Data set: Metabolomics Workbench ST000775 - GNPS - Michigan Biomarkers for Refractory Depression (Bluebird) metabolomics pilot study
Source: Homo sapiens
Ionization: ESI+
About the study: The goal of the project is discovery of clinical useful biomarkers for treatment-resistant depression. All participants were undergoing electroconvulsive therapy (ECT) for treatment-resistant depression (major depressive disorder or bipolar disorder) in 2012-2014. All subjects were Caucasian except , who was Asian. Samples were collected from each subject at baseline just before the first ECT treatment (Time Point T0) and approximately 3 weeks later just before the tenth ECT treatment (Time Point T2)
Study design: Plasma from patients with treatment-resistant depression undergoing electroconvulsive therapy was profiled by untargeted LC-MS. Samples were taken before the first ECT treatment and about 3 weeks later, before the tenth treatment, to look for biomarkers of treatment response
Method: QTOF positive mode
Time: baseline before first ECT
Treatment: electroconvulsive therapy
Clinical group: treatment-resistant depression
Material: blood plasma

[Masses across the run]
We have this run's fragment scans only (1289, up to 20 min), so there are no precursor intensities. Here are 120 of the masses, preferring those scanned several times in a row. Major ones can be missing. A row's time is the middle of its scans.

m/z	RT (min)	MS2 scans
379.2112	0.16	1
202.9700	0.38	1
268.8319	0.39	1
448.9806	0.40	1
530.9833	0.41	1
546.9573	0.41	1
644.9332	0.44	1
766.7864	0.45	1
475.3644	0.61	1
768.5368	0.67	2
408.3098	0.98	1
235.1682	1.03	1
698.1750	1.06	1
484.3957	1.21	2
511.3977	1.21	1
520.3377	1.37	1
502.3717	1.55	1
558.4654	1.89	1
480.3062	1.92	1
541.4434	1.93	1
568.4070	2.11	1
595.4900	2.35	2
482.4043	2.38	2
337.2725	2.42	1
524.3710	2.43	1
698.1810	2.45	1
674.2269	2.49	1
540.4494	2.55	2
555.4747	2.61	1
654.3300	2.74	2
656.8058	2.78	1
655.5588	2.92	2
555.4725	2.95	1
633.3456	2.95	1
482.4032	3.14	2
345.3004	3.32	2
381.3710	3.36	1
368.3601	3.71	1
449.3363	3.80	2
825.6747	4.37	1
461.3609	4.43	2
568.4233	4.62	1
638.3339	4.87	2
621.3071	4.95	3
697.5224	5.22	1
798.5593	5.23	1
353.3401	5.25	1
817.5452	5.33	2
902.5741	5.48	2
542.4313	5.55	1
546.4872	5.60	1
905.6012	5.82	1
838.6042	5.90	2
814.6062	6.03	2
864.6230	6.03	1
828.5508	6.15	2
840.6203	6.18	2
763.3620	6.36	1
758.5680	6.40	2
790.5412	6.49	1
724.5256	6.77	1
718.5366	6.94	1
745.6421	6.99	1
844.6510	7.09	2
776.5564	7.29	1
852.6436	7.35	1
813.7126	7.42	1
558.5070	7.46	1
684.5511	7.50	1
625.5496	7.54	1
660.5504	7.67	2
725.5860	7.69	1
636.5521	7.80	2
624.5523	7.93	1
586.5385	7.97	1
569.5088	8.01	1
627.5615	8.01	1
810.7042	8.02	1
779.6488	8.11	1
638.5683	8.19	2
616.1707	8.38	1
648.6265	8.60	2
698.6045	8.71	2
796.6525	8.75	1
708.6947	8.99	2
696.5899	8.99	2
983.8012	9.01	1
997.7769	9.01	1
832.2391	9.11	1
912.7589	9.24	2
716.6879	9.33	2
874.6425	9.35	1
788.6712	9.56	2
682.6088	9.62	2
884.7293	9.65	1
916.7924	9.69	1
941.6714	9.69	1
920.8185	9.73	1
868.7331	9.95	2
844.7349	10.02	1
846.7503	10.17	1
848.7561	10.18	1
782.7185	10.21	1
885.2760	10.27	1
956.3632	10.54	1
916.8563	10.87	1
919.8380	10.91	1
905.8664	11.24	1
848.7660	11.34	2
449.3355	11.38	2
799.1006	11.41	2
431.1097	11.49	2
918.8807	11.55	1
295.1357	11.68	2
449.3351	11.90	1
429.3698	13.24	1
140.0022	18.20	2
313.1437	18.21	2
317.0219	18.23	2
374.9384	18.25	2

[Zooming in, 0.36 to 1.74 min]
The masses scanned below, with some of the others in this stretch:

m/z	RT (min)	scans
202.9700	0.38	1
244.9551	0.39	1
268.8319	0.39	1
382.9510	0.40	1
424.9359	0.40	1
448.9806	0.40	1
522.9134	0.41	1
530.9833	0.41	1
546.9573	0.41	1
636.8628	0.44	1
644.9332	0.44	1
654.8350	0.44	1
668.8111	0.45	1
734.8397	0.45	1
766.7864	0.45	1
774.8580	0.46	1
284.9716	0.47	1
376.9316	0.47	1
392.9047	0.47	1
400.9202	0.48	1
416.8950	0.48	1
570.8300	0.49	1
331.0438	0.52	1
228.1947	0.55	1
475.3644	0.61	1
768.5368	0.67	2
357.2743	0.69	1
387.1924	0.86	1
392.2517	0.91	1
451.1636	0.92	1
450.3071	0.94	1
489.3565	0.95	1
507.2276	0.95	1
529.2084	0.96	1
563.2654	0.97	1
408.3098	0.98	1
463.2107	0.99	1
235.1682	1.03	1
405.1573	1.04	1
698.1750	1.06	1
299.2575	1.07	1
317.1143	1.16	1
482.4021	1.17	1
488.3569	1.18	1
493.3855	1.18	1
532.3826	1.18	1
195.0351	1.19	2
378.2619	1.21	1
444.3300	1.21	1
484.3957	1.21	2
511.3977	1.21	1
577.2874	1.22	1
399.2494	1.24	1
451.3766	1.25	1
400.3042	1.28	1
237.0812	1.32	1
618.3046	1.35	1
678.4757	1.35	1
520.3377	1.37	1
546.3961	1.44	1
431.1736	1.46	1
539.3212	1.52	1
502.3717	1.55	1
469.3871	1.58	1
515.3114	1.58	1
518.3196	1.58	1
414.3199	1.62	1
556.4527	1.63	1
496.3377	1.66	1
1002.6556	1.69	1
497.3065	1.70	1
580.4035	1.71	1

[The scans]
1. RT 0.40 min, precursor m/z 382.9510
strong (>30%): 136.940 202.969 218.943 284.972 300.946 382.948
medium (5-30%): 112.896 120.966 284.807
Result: Reads as inorganic or metal-containing ion.

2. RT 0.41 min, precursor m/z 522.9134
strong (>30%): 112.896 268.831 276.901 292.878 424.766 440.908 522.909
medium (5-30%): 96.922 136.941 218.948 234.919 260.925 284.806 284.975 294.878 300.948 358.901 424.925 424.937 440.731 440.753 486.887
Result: Reads as inorganic or metal-containing ion.

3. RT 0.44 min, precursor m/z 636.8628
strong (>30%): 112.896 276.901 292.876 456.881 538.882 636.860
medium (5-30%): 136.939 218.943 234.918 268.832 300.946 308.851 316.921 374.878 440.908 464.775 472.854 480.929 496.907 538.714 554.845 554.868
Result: Reads as inorganic or metal-containing ion.

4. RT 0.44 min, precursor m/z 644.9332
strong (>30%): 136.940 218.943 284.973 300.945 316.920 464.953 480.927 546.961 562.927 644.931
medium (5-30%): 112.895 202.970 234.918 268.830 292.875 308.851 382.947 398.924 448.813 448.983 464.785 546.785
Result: Reads as inorganic or metal-containing ion.

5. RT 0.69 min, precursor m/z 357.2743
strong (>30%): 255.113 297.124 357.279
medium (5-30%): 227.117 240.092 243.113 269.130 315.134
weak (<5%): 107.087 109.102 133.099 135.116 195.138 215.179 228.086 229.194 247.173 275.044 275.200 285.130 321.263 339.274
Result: Fragments with one fitting formula: 109.102 C8H13+. Formula: undetermined. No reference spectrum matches.

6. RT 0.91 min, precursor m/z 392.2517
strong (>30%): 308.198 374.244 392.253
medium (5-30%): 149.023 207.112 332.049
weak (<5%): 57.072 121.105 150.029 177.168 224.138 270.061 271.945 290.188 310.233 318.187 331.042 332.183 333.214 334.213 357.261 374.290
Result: Ion C21H34N3O4+, likely [M+H]+ of C21H33N3O4; structure open.
Peak formulas, by exact mass: 392.253 C21H34N3O4+ precursor; 374.244 C21H32N3O3+ (H2O lost); 334.213 C18H28N3O3+ (C3H6O lost); 308.198 C16H26N3O3+ (C5H8O lost); 290.188 C16H24N3O2+; 207.112 C11H15N2O2+; 150.029 C6H4N3O2+; 149.023 C8H5O3+
Chance of each structure for C21H33N3O4 [M+H]+: CC(C)(C)C(=O)Nc1cc(NC(=O)C(C)(C)C)c(O)c(NC(=O)C(C)(C)C)c1 (in silico), p=0.12; something else, p=0.88

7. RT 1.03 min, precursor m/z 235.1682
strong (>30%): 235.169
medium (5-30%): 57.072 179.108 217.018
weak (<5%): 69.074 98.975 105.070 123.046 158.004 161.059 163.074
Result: Tentatively 3,5-Ditert-butyl-4-hydroxybenzaldehyde, CC(C)(C)c1cc(C=O)cc(C(C)(C)C)c1O (C15H22O2, [M+H]+).

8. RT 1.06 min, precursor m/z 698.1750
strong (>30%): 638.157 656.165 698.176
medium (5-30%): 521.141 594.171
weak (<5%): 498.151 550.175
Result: Precursor loses C2H2O to 656.165, C2H4O2 to 638.157. Formula: undetermined. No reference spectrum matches.

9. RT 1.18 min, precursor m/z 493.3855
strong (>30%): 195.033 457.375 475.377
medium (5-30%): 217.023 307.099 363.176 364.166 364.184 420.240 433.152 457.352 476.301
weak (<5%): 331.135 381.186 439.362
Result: Tentative composition C30H53O5+.

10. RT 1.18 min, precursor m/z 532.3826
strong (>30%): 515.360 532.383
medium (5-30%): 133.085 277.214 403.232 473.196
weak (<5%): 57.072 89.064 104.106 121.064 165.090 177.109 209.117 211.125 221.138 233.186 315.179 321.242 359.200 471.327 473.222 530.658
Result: [M+NH4]+ of C28H50O8, probably CC(C)(C)CC(C)(C)c1ccc(OCCOCCOCCOCCOCCOCCOCCO)cc1. Likely class: Benzene and substituted derivatives. A better scan would help confirm this.
Peak formulas, by exact mass: 532.383 C28H54NO8+ precursor; 515.360 C28H51O8+ (NH3 lost); 403.232 C20H35O8+ (*c1ccc(OCCOCCOCCOCCOCCOCCOCCO)cc1); 315.179 C16H27O6+; 209.117 C12H17O3+; 165.090 C10H13O2+; 121.064 C8H9O+
Chance of each structure for C28H50O8 [M+NH4]+: CC(C)(C)CC(C)(C)c1ccc(OCCOCCOCCOCCOCCOCCOCCO)cc1, p=0.70; CCCCCC(C)(C)c1ccc(OCCOCCOCCOCCOCCOCCOCCO)cc1, p=0.03; something else, p=0.27

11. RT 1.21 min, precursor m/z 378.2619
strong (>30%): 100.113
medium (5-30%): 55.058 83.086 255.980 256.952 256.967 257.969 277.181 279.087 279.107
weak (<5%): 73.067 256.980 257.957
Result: Fragments with one fitting formula: 100.113 C6H14N+, 83.086 C6H11+. Ranked ion formulas (unconfirmed): C22H36NO4+ 0.39. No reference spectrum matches.

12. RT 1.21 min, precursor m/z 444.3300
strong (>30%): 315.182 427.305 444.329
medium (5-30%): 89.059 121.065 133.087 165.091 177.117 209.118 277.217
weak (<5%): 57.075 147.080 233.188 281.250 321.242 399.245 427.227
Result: [M+NH4]+ of C24H42O6, probably CC(C)(C)CC(C)(C)c1ccc(OCCOCCOCCOCCOCCO)cc1. Likely class: Benzene and substituted derivatives.
Peak formulas, by exact mass: 444.329 C24H46NO6+ precursor; 427.305 C24H43O6+ (NH3 lost); 315.182 C16H27O6+ (*c1ccc(OCCOCCOCCOCCOCCO)cc1); 209.118 C12H17O3+; 165.091 C10H13O2+; 121.065 C8H9O+
Chance of each structure for C24H42O6 [M+NH4]+: CC(C)(C)CC(C)(C)c1ccc(OCCOCCOCCOCCOCCO)cc1, p=0.77; something else, p=0.23

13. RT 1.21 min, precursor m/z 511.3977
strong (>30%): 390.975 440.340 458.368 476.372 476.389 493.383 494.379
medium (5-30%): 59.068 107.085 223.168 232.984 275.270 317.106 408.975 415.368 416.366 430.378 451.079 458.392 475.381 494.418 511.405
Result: Tentative composition C30H55O6+. This ion alone may not settle the call.

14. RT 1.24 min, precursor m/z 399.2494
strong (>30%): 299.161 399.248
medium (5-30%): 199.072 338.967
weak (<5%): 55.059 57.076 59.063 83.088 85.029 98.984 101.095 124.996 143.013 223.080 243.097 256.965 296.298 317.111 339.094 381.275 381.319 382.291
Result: Fragments with one fitting formula: 85.029 C4H5O2+. Ranked ion formulas (unconfirmed): C18H40O7P+ 0.30. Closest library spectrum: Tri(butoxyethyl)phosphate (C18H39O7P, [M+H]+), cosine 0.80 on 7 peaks; too weak to name it.

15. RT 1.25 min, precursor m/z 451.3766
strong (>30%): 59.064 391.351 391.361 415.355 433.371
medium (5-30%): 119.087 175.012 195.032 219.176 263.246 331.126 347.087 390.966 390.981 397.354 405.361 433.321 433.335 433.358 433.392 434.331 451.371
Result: Tentative composition C28H51O4+.

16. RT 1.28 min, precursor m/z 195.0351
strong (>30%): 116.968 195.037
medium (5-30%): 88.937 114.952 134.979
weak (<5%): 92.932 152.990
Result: Reads as inorganic or metal-containing ion.

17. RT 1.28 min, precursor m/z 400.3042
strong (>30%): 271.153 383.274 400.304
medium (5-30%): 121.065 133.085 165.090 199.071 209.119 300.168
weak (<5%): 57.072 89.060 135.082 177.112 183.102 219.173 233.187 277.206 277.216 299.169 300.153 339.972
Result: Tentative composition C22H42NO5+. A better scan would help confirm this.
Peak formulas, by exact mass: 400.304 C22H42NO5+ precursor; 271.153 C14H23O5+; 209.119 C12H17O3+; 165.090 C10H13O2+; 121.065 C8H9O+

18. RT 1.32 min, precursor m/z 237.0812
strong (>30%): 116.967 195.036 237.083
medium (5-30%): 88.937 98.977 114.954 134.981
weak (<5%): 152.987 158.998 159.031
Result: Reads as inorganic or metal-containing ion.

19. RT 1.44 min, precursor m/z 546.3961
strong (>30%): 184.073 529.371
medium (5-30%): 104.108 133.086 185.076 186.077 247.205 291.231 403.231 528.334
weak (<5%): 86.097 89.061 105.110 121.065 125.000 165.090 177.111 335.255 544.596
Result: Precursor loses NH3 to 529.371. Fragments with one fitting formula: 104.108 C5H14NO+. Formula: undetermined. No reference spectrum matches.

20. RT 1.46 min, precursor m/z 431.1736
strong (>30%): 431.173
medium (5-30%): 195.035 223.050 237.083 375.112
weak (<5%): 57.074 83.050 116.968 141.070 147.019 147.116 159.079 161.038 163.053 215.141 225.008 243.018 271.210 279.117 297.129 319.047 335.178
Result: Precursor loses C4H8 to 375.112. Fragments with one fitting formula: 141.070 C11H9+, 83.050 C5H7O+. Formula: undetermined. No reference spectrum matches.

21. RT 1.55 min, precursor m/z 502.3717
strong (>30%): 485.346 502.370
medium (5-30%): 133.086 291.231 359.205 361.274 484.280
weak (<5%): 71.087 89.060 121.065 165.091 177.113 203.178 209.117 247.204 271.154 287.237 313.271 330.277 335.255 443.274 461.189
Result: Precursor loses NH3 to 485.346. Fragments with one fitting formula: 89.060 C4H9O2+. Formula: undetermined. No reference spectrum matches.

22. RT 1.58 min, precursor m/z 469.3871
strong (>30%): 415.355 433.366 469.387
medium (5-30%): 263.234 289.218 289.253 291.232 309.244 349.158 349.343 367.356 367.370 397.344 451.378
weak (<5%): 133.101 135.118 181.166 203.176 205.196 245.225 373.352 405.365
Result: Ion C28H53O5+, likely [M+H]+ of C28H52O5; structure open.
Peak formulas, by exact mass: 469.387 C28H53O5+ precursor; 451.378 C28H51O4+ (H2O lost); 433.366 C28H49O3+ (2 H2O lost); 415.355 C28H47O2+ (3 H2O lost); 397.344 C28H45O+; 367.356 C24H47O2+; 309.244 C19H33O3+; 245.225 C18H29+; 205.196 C15H25+; 135.118 C10H15+; 133.101 C10H13+

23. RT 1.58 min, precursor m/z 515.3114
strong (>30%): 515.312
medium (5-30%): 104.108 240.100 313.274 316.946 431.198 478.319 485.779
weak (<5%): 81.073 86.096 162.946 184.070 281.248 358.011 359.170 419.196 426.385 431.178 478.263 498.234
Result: Fragments with one fitting formula: 104.108 C5H14NO+, 86.096 C5H12N+. Formula: undetermined. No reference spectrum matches.

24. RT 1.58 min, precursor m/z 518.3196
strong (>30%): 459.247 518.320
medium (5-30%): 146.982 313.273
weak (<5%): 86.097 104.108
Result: A weak lead: LPC 16:0, C24H50NO7P, [M+Na]+.
Peak formulas, by exact mass: 518.320 C24H50NNaO7P+ precursor; 459.247 C21H41NaO7P+ (C3H9N lost); 313.273 C19H37O3+; 146.982 C2H5NaO4P+; 104.108 C5H14NO+

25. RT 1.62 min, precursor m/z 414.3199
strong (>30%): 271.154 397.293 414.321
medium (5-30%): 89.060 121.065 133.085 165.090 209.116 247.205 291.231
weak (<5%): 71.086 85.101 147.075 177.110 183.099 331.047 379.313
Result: Ion C23H44NO5+, likely [M+NH4]+ of C23H40O5; structure open.
Peak formulas, by exact mass: 414.321 C23H44NO5+ precursor; 397.293 C23H41O5+ (NH3 lost); 271.154 C14H23O5+; 209.116 C12H17O3+; 121.065 C8H9O+
Chance of each structure for C23H40O5 [M+NH4]+: CCCCCCC(C)(C)c1ccc(OCCOCCOCCOCCO)cc1, p=0.43; nonoxynol 4, CCCCCCCCCc1ccc(OCCOCCOCCOCCO)cc1, p=0.14; CCCCCC(C)(CC)c1ccc(OCCOCCOCCOCCO)cc1, p=0.03; something else, p=0.40

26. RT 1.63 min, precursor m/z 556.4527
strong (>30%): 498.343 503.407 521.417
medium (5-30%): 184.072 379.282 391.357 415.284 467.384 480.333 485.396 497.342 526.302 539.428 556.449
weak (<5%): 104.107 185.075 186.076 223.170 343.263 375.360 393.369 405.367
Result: Tentative composition C32H62NO6+.
Peak formulas, by exact mass: 539.428 C32H59O6+ (NH3 lost); 521.417 C32H57O5+ (H2O + NH3 lost); 503.407 C32H55O4+ (2 H2O + NH3 lost); 485.396 C32H53O3+; 391.357 C26H47O2+
Chance of each structure for C32H58O6 [M+NH4]+: 13,20-dioxodotriacontanedioic acid, O=C(O)CCCCCCCCCCCC(=O)CCCCCCC(=O)CCCCCCCCCCCC(=O)O, p=0.34; something else, p=0.66

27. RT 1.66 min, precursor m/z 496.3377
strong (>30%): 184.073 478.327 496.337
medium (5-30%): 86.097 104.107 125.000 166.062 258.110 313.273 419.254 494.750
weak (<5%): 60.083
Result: Comes out with scan 24, and the two masses fit one molecule, C24H50NO7P, as [M+Na]+ there and [M+H]+ here. Lipid: LPC 16:0 (C24H50NO7P, [M+H]+).
Peak formulas, by exact mass: 496.337 C24H51NO7P+ precursor; 478.327 C24H49NO6P+ (H2O lost); 419.254 C21H40O6P+; 313.273 C19H37O3+; 258.110 C8H21NO6P+; 184.073 C5H15NO4P+; 166.062 C5H13NO3P+; 125.000 C2H6O4P+; 104.107 C5H14NO+; 86.097 C5H12N+

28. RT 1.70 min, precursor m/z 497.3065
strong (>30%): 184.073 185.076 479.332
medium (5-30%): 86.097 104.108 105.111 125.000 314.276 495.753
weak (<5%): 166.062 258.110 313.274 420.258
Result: Fragments with one fitting formula: 104.108 C5H14NO+, 86.097 C5H12N+. Formula: undetermined. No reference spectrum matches.

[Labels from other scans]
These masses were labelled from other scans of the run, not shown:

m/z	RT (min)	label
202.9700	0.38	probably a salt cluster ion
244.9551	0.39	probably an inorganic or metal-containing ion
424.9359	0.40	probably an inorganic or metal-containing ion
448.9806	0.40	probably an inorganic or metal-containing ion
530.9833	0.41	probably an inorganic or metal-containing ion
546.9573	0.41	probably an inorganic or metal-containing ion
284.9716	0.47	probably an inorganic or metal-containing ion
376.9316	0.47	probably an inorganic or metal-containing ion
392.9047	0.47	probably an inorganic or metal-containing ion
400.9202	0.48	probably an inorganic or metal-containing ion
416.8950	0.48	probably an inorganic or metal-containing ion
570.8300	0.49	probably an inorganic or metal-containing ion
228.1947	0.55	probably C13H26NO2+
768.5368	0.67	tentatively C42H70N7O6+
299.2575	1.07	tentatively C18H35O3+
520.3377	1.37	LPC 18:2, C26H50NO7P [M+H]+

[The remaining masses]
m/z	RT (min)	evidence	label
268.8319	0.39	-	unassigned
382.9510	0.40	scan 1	probably an inorganic or metal-containing ion
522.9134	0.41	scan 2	probably an inorganic or metal-containing ion
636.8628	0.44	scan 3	probably an inorganic or metal-containing ion
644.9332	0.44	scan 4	probably an inorganic or metal-containing ion
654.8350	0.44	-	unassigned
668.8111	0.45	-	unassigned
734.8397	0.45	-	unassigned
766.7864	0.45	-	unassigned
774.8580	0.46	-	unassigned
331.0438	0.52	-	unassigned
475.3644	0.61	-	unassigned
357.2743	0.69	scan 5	unassigned
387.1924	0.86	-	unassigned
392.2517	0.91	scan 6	probably C21H33N3O4 [M+H]+
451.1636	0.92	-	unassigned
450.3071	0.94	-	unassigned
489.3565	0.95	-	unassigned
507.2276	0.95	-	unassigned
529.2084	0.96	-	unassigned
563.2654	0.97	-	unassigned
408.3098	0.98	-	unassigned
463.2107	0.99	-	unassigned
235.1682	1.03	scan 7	tentatively 3,5-Ditert-butyl-4-hydroxybenzaldehyde, C15H22O2 [M+H]+, usually a lab contaminant
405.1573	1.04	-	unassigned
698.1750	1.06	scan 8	unassigned
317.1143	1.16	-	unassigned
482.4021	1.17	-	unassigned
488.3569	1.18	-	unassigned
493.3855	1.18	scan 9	tentatively C30H53O5+
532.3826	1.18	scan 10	likely CC(C)(C)CC(C)(C)c1ccc(OCCOCCOCCOCCOCCOCCOCCO)cc1, C28H50O8 [M+NH4]+, usually a lab contaminant
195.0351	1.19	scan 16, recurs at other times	probably an inorganic or metal-containing ion (perhaps background, or a peak's tail)
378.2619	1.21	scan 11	unassigned
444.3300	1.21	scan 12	likely CC(C)(C)CC(C)(C)c1ccc(OCCOCCOCCOCCOCCO)cc1, C24H42O6 [M+NH4]+, usually a lab contaminant
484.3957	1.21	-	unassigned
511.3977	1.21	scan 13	tentatively C30H55O6+
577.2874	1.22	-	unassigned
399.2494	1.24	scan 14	unassigned
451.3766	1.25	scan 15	tentatively C28H51O4+
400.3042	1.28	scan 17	tentatively C22H42NO5+
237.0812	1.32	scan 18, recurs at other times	probably an inorganic or metal-containing ion (perhaps background, or a peak's tail)
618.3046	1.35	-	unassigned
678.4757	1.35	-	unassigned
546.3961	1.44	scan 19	unassigned
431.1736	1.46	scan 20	unassigned
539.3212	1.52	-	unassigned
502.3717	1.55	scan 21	unassigned
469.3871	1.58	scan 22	probably C28H52O5 [M+H]+
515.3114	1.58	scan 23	unassigned
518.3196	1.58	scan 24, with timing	probably [M+Na]+ of the molecule that gives 496.3377 (LPC 16:0)
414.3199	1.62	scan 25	probably C23H40O5 [M+NH4]+
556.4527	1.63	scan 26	tentatively C32H62NO6+
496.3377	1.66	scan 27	LPC 16:0, C24H50NO7P [M+H]+
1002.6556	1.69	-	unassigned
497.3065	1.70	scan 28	unassigned
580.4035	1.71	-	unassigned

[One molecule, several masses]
- At 1.66 min, 2 masses probably come from one molecule, LPC 16:0 (C24H50NO7P): 496.3377 [M+H]+ and 518.3196 [M+Na]+.